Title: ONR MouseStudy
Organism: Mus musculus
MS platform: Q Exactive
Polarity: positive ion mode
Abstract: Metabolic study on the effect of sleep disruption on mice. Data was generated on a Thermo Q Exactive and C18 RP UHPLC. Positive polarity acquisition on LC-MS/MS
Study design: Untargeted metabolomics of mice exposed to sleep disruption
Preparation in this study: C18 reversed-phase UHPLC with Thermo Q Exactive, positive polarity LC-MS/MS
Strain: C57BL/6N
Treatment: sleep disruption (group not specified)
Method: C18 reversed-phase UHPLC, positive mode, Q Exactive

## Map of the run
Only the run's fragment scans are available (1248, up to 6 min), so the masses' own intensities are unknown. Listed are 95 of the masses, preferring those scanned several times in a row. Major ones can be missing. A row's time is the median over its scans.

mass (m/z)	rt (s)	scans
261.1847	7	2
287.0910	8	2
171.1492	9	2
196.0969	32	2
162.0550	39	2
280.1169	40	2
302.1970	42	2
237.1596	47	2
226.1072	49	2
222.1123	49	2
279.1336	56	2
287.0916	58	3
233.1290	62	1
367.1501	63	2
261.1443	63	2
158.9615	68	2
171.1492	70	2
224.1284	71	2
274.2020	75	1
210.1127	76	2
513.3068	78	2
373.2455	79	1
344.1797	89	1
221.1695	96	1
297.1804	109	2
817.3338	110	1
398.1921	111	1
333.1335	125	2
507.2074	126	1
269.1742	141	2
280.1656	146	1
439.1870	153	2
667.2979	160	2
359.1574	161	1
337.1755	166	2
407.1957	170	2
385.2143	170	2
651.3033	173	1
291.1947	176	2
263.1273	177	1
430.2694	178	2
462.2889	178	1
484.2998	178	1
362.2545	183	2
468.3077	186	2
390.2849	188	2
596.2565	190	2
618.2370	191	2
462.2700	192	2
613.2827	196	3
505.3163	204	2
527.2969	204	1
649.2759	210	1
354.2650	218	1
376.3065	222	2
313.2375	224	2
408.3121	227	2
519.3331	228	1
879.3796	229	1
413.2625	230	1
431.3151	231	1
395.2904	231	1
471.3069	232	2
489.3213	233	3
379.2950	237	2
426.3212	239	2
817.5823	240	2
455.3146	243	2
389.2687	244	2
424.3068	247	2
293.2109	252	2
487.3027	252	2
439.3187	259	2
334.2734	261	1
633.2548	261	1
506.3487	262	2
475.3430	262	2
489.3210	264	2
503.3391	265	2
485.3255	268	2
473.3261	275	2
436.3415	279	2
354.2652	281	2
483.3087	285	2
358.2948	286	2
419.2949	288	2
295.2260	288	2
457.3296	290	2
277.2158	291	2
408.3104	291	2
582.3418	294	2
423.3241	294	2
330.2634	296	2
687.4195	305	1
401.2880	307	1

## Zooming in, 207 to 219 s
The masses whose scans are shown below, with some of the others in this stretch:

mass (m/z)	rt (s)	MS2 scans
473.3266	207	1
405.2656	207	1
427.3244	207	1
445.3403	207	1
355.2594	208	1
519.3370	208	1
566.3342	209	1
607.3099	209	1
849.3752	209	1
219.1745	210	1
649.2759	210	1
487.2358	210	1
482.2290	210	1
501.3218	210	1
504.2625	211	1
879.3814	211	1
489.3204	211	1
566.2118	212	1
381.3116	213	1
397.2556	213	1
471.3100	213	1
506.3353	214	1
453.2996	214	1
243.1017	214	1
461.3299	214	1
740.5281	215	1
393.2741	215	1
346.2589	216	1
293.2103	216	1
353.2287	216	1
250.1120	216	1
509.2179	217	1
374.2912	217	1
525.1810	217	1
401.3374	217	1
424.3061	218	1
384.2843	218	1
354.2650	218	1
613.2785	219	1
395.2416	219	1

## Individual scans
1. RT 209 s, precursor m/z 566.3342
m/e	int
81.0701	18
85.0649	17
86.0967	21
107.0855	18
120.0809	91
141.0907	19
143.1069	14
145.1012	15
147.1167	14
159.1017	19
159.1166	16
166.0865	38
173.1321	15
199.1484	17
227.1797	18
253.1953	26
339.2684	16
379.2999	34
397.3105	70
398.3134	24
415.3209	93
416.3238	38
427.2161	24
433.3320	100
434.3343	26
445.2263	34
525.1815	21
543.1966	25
Tentative composition C27H52NO9S+. (p = 0.81).
Peaks: 433.3320 C24H49O4S+; 339.2684 C24H35O+; 253.1953 C19H25+; 227.1797 C17H23+; 199.1484 C15H19+; 173.1321 C13H17+; 166.0865 C9H12NO2+; 159.1166 C12H15+; 159.1017 C8H15O3+; 147.1167 C11H15+; 145.1012 C11H13+; 143.1069 C8H15O2+; 141.0907 C8H13O2+; 107.0855 C8H11+; 85.0649 C5H9O+; 81.0701 C6H9+

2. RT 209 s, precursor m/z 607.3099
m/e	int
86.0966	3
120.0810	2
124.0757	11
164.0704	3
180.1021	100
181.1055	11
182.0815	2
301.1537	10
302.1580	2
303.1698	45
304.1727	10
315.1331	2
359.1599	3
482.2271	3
Ion C33H43N4O7+, likely [M+H]+ of C33H42N4O7; structure open. (p = 0.89). Class: Tetrapyrroles and derivatives.
Peaks: 303.1698 C17H23N2O3+; 301.1537 C17H21N2O3+; 180.1021 C10H14NO2+; 124.0757 C7H10NO+

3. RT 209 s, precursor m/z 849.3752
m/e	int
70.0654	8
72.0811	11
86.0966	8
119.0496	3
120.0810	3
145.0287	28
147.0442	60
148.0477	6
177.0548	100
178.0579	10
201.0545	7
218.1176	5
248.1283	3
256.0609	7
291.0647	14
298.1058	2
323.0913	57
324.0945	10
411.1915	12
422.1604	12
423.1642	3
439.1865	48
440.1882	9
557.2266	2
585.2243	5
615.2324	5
Fragments with one fitting formula: 86.0966 C5H12N+, 72.0811 C4H10N+, 70.0654 C4H8N+.

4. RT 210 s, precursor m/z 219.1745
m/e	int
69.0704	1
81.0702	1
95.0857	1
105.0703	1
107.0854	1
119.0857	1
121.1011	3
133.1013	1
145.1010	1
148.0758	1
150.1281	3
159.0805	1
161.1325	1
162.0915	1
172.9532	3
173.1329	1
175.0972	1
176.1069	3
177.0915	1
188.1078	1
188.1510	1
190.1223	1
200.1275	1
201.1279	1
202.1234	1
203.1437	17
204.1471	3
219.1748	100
Composition C15H23O+; not identified further. This scan alone may not settle the call. (p = 0.92).
Peaks: 219.1748 C15H23O+ precursor; 203.1437 C14H19O+ (CH4 lost); 161.1325 C12H17+ (C3H6O lost); 145.1010 C11H13+ (C4H10O lost); 133.1013 C10H13+ (C5H10O lost); 121.1011 C9H13+ (C6H10O lost); 119.0857 C9H11+; 107.0854 C8H11+; 95.0857 C7H11+; 81.0702 C6H9+; 69.0704 C5H9+

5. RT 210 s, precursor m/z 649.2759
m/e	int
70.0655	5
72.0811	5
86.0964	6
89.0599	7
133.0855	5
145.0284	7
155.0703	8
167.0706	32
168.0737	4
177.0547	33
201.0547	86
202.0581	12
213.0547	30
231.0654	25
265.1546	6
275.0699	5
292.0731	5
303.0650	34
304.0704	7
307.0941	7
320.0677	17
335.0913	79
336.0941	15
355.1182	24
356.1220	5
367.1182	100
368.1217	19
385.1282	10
Ion C35H41N2O10+, likely [M+H]+ of C35H40N2O10; structure open. (p = 0.85).
Peaks: 385.1282 C21H21O7+; 367.1182 C21H19O6+; 355.1182 C20H19O6+; 335.0913 C20H15O5+; 320.0677 C19H12O5+•; 307.0941 C14H15N2O6+; 303.0650 C19H11O4+; 275.0699 C18H11O3+; 265.1546 C14H21N2O3+; 231.0654 C13H11O4+; 213.0547 C13H9O3+; 201.0547 C12H9O3+; 177.0547 C10H9O3+; 167.0706 C9H11O3+; 155.0703 C8H11O3+; 145.0284 C9H5O2+; 86.0964 C5H12N+; 72.0811 C4H10N+; 70.0655 C4H8N+
Chance of each structure for C35H40N2O10 [M+H]+: COc1cc(C=CC(=O)NCCCCNC(=O)C=Cc2cc(OC)c3c(c2)C(CO)C(c2cc(OC)c(O)c(OC)c2)O3)ccc1O (in silico) (0.10); other (0.90)

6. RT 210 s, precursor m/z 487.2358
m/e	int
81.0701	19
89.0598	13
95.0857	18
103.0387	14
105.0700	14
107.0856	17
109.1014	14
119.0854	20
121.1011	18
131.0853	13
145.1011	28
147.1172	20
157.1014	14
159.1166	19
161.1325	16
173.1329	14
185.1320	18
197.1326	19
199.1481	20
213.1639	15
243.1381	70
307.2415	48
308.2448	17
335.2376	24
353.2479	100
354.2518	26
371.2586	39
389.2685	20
Ion C24H39O8S+, likely [M+H]+ of C24H38O8S; structure open. (p = 0.93).
Peaks: 389.2685 C24H37O4+ (H2O4S lost); 307.2415 C23H31+; 243.1381 C16H19O2+; 213.1639 C16H21+; 199.1481 C15H19+; 197.1326 C15H17+; 185.1320 C14H17+; 173.1329 C13H17+; 161.1325 C12H17+; 159.1166 C12H15+; 157.1014 C12H13+; 147.1172 C11H15+; 145.1011 C11H13+; 131.0853 C10H11+; 121.1011 C9H13+; 119.0854 C9H11+; 109.1014 C8H13+; 107.0856 C8H11+; 105.0700 C8H9+; 103.0387 C4H7O3+; 95.0857 C7H11+; 89.0598 C4H9O2+; 81.0701 C6H9+

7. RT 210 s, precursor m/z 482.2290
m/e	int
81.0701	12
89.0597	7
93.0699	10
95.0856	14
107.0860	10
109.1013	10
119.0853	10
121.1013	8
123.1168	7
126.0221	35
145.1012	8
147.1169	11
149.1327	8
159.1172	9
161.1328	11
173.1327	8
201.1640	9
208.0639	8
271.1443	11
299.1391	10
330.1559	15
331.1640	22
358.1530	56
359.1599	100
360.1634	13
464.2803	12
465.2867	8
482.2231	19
Ion C26H32N3O6+, likely [M+H]+ of C26H31N3O6; structure open. This scan alone may not settle the call. (p = 0.72).
Peaks: 482.2231 C26H32N3O6+ precursor; 359.1599 C19H23N2O5+; 358.1530 C19H22N2O5+•; 331.1640 C18H23N2O4+; 330.1559 C18H22N2O4+•; 299.1391 C17H19N2O3+; 271.1443 C16H19N2O2+; 201.1640 C15H21+; 173.1327 C13H17+; 161.1328 C12H17+; 159.1172 C12H15+; 149.1327 C11H17+; 147.1169 C11H15+; 145.1012 C11H13+; 123.1168 C9H15+; 121.1013 C9H13+; 119.0853 C9H11+; 109.1013 C8H13+; 107.0860 C8H11+; 95.0856 C7H11+; 93.0699 C7H9+; 81.0701 C6H9+

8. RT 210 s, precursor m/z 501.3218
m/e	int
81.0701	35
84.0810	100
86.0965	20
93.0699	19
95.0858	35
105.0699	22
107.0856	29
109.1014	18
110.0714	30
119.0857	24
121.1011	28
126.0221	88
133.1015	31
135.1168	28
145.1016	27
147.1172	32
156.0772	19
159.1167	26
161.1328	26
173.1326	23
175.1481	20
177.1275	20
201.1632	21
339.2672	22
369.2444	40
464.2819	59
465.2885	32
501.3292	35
Fragments with one fitting formula: 173.1326 C13H17+, 161.1328 C12H17+, 159.1167 C12H15+, 147.1172 C11H15+, 145.1016 C11H13+, 135.1168 C10H15+, 133.1015 C10H13+, 121.1011 C9H13+, 119.0857 C9H11+, 109.1014 C8H13+, 107.0856 C8H11+, 105.0699 C8H9+, 95.0858 C7H11+, 93.0699 C7H9+, 86.0965 C5H12N+, 84.0810 C5H10N+, 81.0701 C6H9+. Often a marker: 86.0965 (leucine or isoleucine immonium), 84.0810 (lysine or pipecolate immonium); isomers are possible.

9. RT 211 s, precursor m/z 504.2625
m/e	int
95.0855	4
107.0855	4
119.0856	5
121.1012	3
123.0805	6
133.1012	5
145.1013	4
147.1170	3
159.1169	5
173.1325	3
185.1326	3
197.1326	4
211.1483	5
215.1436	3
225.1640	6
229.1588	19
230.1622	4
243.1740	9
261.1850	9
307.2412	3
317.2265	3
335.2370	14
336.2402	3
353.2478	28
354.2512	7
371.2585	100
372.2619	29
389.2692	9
Appears at about the same time as scan 6, and the two masses fit one molecule, C24H38O8S, as [M+H]+ there and [M+NH4]+ here. The ion is then C24H42NO8S+.

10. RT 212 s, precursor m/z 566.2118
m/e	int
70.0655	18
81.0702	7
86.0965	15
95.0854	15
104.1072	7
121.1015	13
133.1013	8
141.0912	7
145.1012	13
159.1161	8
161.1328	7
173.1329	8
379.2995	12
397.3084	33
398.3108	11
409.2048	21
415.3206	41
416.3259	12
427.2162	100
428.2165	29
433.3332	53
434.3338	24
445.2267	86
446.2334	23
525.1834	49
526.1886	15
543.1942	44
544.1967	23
Fragments with one fitting formula: 173.1329 C13H17+, 161.1328 C12H17+, 159.1161 C12H15+, 145.1012 C11H13+, 133.1013 C10H13+, 121.1015 C9H13+, 104.1072 C5H14NO+, 95.0854 C7H11+, 86.0965 C5H12N+, 81.0702 C6H9+, 70.0655 C4H8N+. Often a marker: 70.0655 (proline immonium); isomers are possible.

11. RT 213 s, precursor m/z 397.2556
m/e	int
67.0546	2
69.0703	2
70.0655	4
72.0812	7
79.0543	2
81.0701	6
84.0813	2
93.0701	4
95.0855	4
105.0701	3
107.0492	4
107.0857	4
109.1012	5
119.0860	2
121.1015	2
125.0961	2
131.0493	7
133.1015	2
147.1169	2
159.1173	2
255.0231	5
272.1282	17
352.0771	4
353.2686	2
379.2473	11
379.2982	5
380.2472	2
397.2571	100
Losses from the precursor: H2O to 379.2473. Fragments with one fitting formula: 159.1173 C12H15+, 147.1169 C11H15+, 133.1015 C10H13+, 121.1015 C9H13+, 119.0860 C9H11+, 109.1012 C8H13+, 107.0857 C8H11+, 105.0701 C8H9+, 95.0855 C7H11+, 93.0701 C7H9+, 84.0813 C5H10N+, 81.0701 C6H9+, 79.0543 C6H7+, 72.0812 C4H10N+, 70.0655 C4H8N+, 69.0703 C5H9+, 67.0546 C5H7+. Often a marker: 70.0655 (proline immonium); isomers are possible.

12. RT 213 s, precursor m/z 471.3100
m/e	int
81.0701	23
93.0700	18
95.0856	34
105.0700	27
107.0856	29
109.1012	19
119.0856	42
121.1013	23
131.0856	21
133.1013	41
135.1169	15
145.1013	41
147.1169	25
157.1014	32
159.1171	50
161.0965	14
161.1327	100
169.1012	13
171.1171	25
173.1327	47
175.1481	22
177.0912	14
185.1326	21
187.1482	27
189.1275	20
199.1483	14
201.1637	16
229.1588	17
Ion C29H43O5+, likely [M+H]+ of C29H42O5; structure open. (p = 0.86).
Peaks: 229.1588 C16H21O+; 201.1637 C15H21+; 199.1483 C15H19+; 189.1275 C13H17O+; 187.1482 C14H19+; 185.1326 C14H17+; 177.0912 C11H13O2+; 175.1481 C13H19+; 173.1327 C13H17+; 171.1171 C13H15+; 169.1012 C13H13+; 161.1327 C12H17+; 161.0965 C11H13O+; 159.1171 C12H15+; 157.1014 C12H13+; 147.1169 C11H15+; 145.1013 C11H13+; 135.1169 C10H15+; 133.1013 C10H13+; 131.0856 C10H11+; 121.1013 C9H13+; 119.0856 C9H11+; 109.1012 C8H13+; 107.0856 C8H11+; 105.0700 C8H9+; 95.0856 C7H11+; 93.0700 C7H9+; 81.0701 C6H9+

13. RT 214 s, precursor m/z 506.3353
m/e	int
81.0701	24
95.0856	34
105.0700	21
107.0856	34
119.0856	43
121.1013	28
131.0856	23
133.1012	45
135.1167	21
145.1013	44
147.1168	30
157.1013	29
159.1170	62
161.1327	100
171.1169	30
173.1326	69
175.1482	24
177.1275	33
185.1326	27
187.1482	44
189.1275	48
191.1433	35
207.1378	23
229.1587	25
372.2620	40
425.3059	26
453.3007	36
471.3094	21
Fragments with one fitting formula: 173.1326 C13H17+, 171.1169 C13H15+, 161.1327 C12H17+, 159.1170 C12H15+, 157.1013 C12H13+, 147.1168 C11H15+, 145.1013 C11H13+, 135.1167 C10H15+, 133.1012 C10H13+, 131.0856 C10H11+, 121.1013 C9H13+, 119.0856 C9H11+, 107.0856 C8H11+, 105.0700 C8H9+, 95.0856 C7H11+, 81.0701 C6H9+.

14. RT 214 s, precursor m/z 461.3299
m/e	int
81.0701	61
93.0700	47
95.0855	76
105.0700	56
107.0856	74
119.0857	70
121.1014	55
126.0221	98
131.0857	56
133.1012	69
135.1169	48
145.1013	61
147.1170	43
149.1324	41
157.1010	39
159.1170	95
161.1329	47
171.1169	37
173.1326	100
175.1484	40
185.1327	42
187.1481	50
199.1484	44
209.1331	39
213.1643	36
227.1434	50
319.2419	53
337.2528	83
Fragments with one fitting formula: 173.1326 C13H17+, 171.1169 C13H15+, 161.1329 C12H17+, 159.1170 C12H15+, 157.1010 C12H13+, 149.1324 C11H17+, 147.1170 C11H15+, 145.1013 C11H13+, 135.1169 C10H15+, 133.1012 C10H13+, 131.0857 C10H11+, 121.1014 C9H13+, 119.0857 C9H11+, 107.0856 C8H11+, 105.0700 C8H9+, 95.0855 C7H11+, 93.0700 C7H9+, 81.0701 C6H9+.

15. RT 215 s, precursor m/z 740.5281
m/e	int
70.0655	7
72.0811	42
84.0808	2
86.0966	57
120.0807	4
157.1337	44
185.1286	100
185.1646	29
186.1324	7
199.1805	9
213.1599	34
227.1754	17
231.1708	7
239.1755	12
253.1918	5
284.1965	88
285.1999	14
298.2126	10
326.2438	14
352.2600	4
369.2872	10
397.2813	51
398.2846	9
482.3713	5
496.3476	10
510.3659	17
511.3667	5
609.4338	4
Ion C37H70N7O8+, likely [M+H]+ of C37H69N7O8; structure open. (p = 0.99).
Peaks: 510.3659 C26H48N5O5+; 369.2872 C19H37N4O3+; 326.2438 C17H32N3O3+; 298.2126 C15H28N3O3+; 284.1965 C14H26N3O3+; 253.1918 C14H25N2O2+; 239.1755 C13H23N2O2+; 231.1708 C11H23N2O3+; 227.1754 C12H23N2O2+; 213.1599 C11H21N2O2+; 199.1805 C11H23N2O+; 185.1646 C10H21N2O+; 185.1286 C9H17N2O2+; 157.1337 C8H17N2O+; 120.0807 C8H10N+; 86.0966 C5H12N+; 72.0811 C4H10N+; 70.0655 C4H8N+

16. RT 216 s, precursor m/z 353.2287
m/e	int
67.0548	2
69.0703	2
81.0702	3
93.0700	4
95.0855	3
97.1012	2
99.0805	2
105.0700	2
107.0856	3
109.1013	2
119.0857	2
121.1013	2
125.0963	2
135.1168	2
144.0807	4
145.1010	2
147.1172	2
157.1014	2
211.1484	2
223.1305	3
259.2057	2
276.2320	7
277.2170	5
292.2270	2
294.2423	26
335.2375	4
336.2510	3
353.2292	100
Composition C18H34NaO5+; not identified further.

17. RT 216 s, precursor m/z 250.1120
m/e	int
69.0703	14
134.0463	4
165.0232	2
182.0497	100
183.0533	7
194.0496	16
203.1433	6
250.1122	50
Tentatively N-(3-methylbut-2-enyl)-2-methylsulfanyl-7H-purin-6-amine, CSc1nc(NCC=C(C)C)c2[nH]cnc2n1 (C11H15N5S, [M+H]+). (p = 0.62).
Peaks: 250.1122 C11H16N5S+ precursor; 194.0496 C7H8N5S+ (C4H8 lost); 182.0497 C6H8N5S+ (C5H8 lost); 69.0703 C5H9+
Chance of each structure for C11H15N5S [M+H]+: N-(3-methylbut-2-enyl)-2-methylsulfanyl-7H-purin-6-amine, CSc1nc(NCC=C(C)C)c2[nH]cnc2n1 (0.62); other (0.38)

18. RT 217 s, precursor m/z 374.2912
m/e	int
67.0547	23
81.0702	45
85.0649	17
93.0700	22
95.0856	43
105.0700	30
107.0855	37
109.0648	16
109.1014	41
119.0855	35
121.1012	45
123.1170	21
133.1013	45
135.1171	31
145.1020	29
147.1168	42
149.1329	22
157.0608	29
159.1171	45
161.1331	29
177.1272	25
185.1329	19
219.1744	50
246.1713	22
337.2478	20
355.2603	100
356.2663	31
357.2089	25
Tentative composition C20H40NO5+. This scan alone may not settle the call. (p = 0.78).
Peaks: 246.1713 C12H24NO4+; 185.1329 C14H17+; 177.1272 C12H17O+; 161.1331 C12H17+; 159.1171 C12H15+; 149.1329 C11H17+; 147.1168 C11H15+; 145.1020 C11H13+; 135.1171 C10H15+; 133.1013 C10H13+; 123.1170 C9H15+; 121.1012 C9H13+; 119.0855 C9H11+; 109.1014 C8H13+; 109.0648 C7H9O+; 107.0855 C8H11+; 105.0700 C8H9+; 95.0856 C7H11+; 93.0700 C7H9+; 85.0649 C5H9O+; 81.0702 C6H9+; 67.0547 C5H7+

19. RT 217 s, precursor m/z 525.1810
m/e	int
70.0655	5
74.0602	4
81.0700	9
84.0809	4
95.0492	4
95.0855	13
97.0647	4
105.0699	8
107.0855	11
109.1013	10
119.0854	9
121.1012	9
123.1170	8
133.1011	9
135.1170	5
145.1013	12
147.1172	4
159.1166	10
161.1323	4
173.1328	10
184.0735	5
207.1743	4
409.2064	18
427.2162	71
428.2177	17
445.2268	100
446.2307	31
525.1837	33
Losses from the precursor: SO3 to 445.2268. Fragments with one fitting formula: 173.1328 C13H17+, 159.1166 C12H15+, 145.1013 C11H13+, 133.1011 C10H13+, 123.1170 C9H15+, 121.1012 C9H13+, 119.0854 C9H11+, 109.1013 C8H13+, 107.0855 C8H11+, 105.0699 C8H9+, 95.0855 C7H11+, 81.0700 C6H9+.

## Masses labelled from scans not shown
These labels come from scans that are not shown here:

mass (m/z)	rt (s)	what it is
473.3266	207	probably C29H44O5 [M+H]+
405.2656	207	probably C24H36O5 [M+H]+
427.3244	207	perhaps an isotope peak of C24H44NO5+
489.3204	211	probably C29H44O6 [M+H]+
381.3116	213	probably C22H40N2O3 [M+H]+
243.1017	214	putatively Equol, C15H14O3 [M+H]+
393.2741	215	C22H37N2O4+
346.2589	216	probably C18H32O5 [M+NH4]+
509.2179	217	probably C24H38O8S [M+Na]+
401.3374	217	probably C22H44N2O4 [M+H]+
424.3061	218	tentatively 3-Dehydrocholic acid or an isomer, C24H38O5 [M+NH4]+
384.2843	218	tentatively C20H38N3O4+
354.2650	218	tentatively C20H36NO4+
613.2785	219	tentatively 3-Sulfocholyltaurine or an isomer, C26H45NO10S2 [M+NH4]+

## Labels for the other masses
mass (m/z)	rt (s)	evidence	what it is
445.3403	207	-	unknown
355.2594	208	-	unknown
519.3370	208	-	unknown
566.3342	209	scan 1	tentatively C27H52NO9S+
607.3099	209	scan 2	probably C33H42N4O7 [M+H]+
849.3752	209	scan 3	unknown
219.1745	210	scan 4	probably C15H23O+
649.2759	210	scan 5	probably C35H40N2O10 [M+H]+
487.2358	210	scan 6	probably C24H38O8S [M+H]+
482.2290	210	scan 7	probably C26H31N3O6 [M+H]+
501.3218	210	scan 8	unknown
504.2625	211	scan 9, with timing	probably [M+NH4]+ of the molecule that gives 487.2358 (C24H38O8S)
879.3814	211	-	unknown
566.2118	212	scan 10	unknown
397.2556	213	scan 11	unknown
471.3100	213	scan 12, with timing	probably [M+H-H2O]+ of the molecule that gives 489.3204 (C29H44O6)
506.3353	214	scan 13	unknown
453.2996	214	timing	probably [M+H-2H2O]+ of the molecule that gives 489.3204 (C29H44O6)
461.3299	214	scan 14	unknown
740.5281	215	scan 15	probably C37H69N7O8 [M+H]+
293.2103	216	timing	probably [M+H-2H2O]+ of the molecule that gives 346.2589 (C18H32O5)
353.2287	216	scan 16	probably C18H34NaO5+
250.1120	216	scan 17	tentatively N-(3-methylbut-2-enyl)-2-methylsulfanyl-7H-purin-6-amine, C11H15N5S [M+H]+
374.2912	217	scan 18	tentatively C20H40NO5+
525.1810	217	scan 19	unknown
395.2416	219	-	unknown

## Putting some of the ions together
- At 210 s, 2 masses probably come from one molecule, C24H38O8S: 487.2358 [M+H]+ and 504.2625 [M+NH4]+.
- At 211 s, 3 masses probably come from one molecule, C29H44O6: 489.3204 [M+H]+, 471.3100 [M+H-H2O]+ and 453.2996 [M+H-2H2O]+.
- At 216 s, 2 masses probably come from one molecule, C18H32O5: 346.2589 [M+NH4]+ and 293.2103 [M+H-2H2O]+.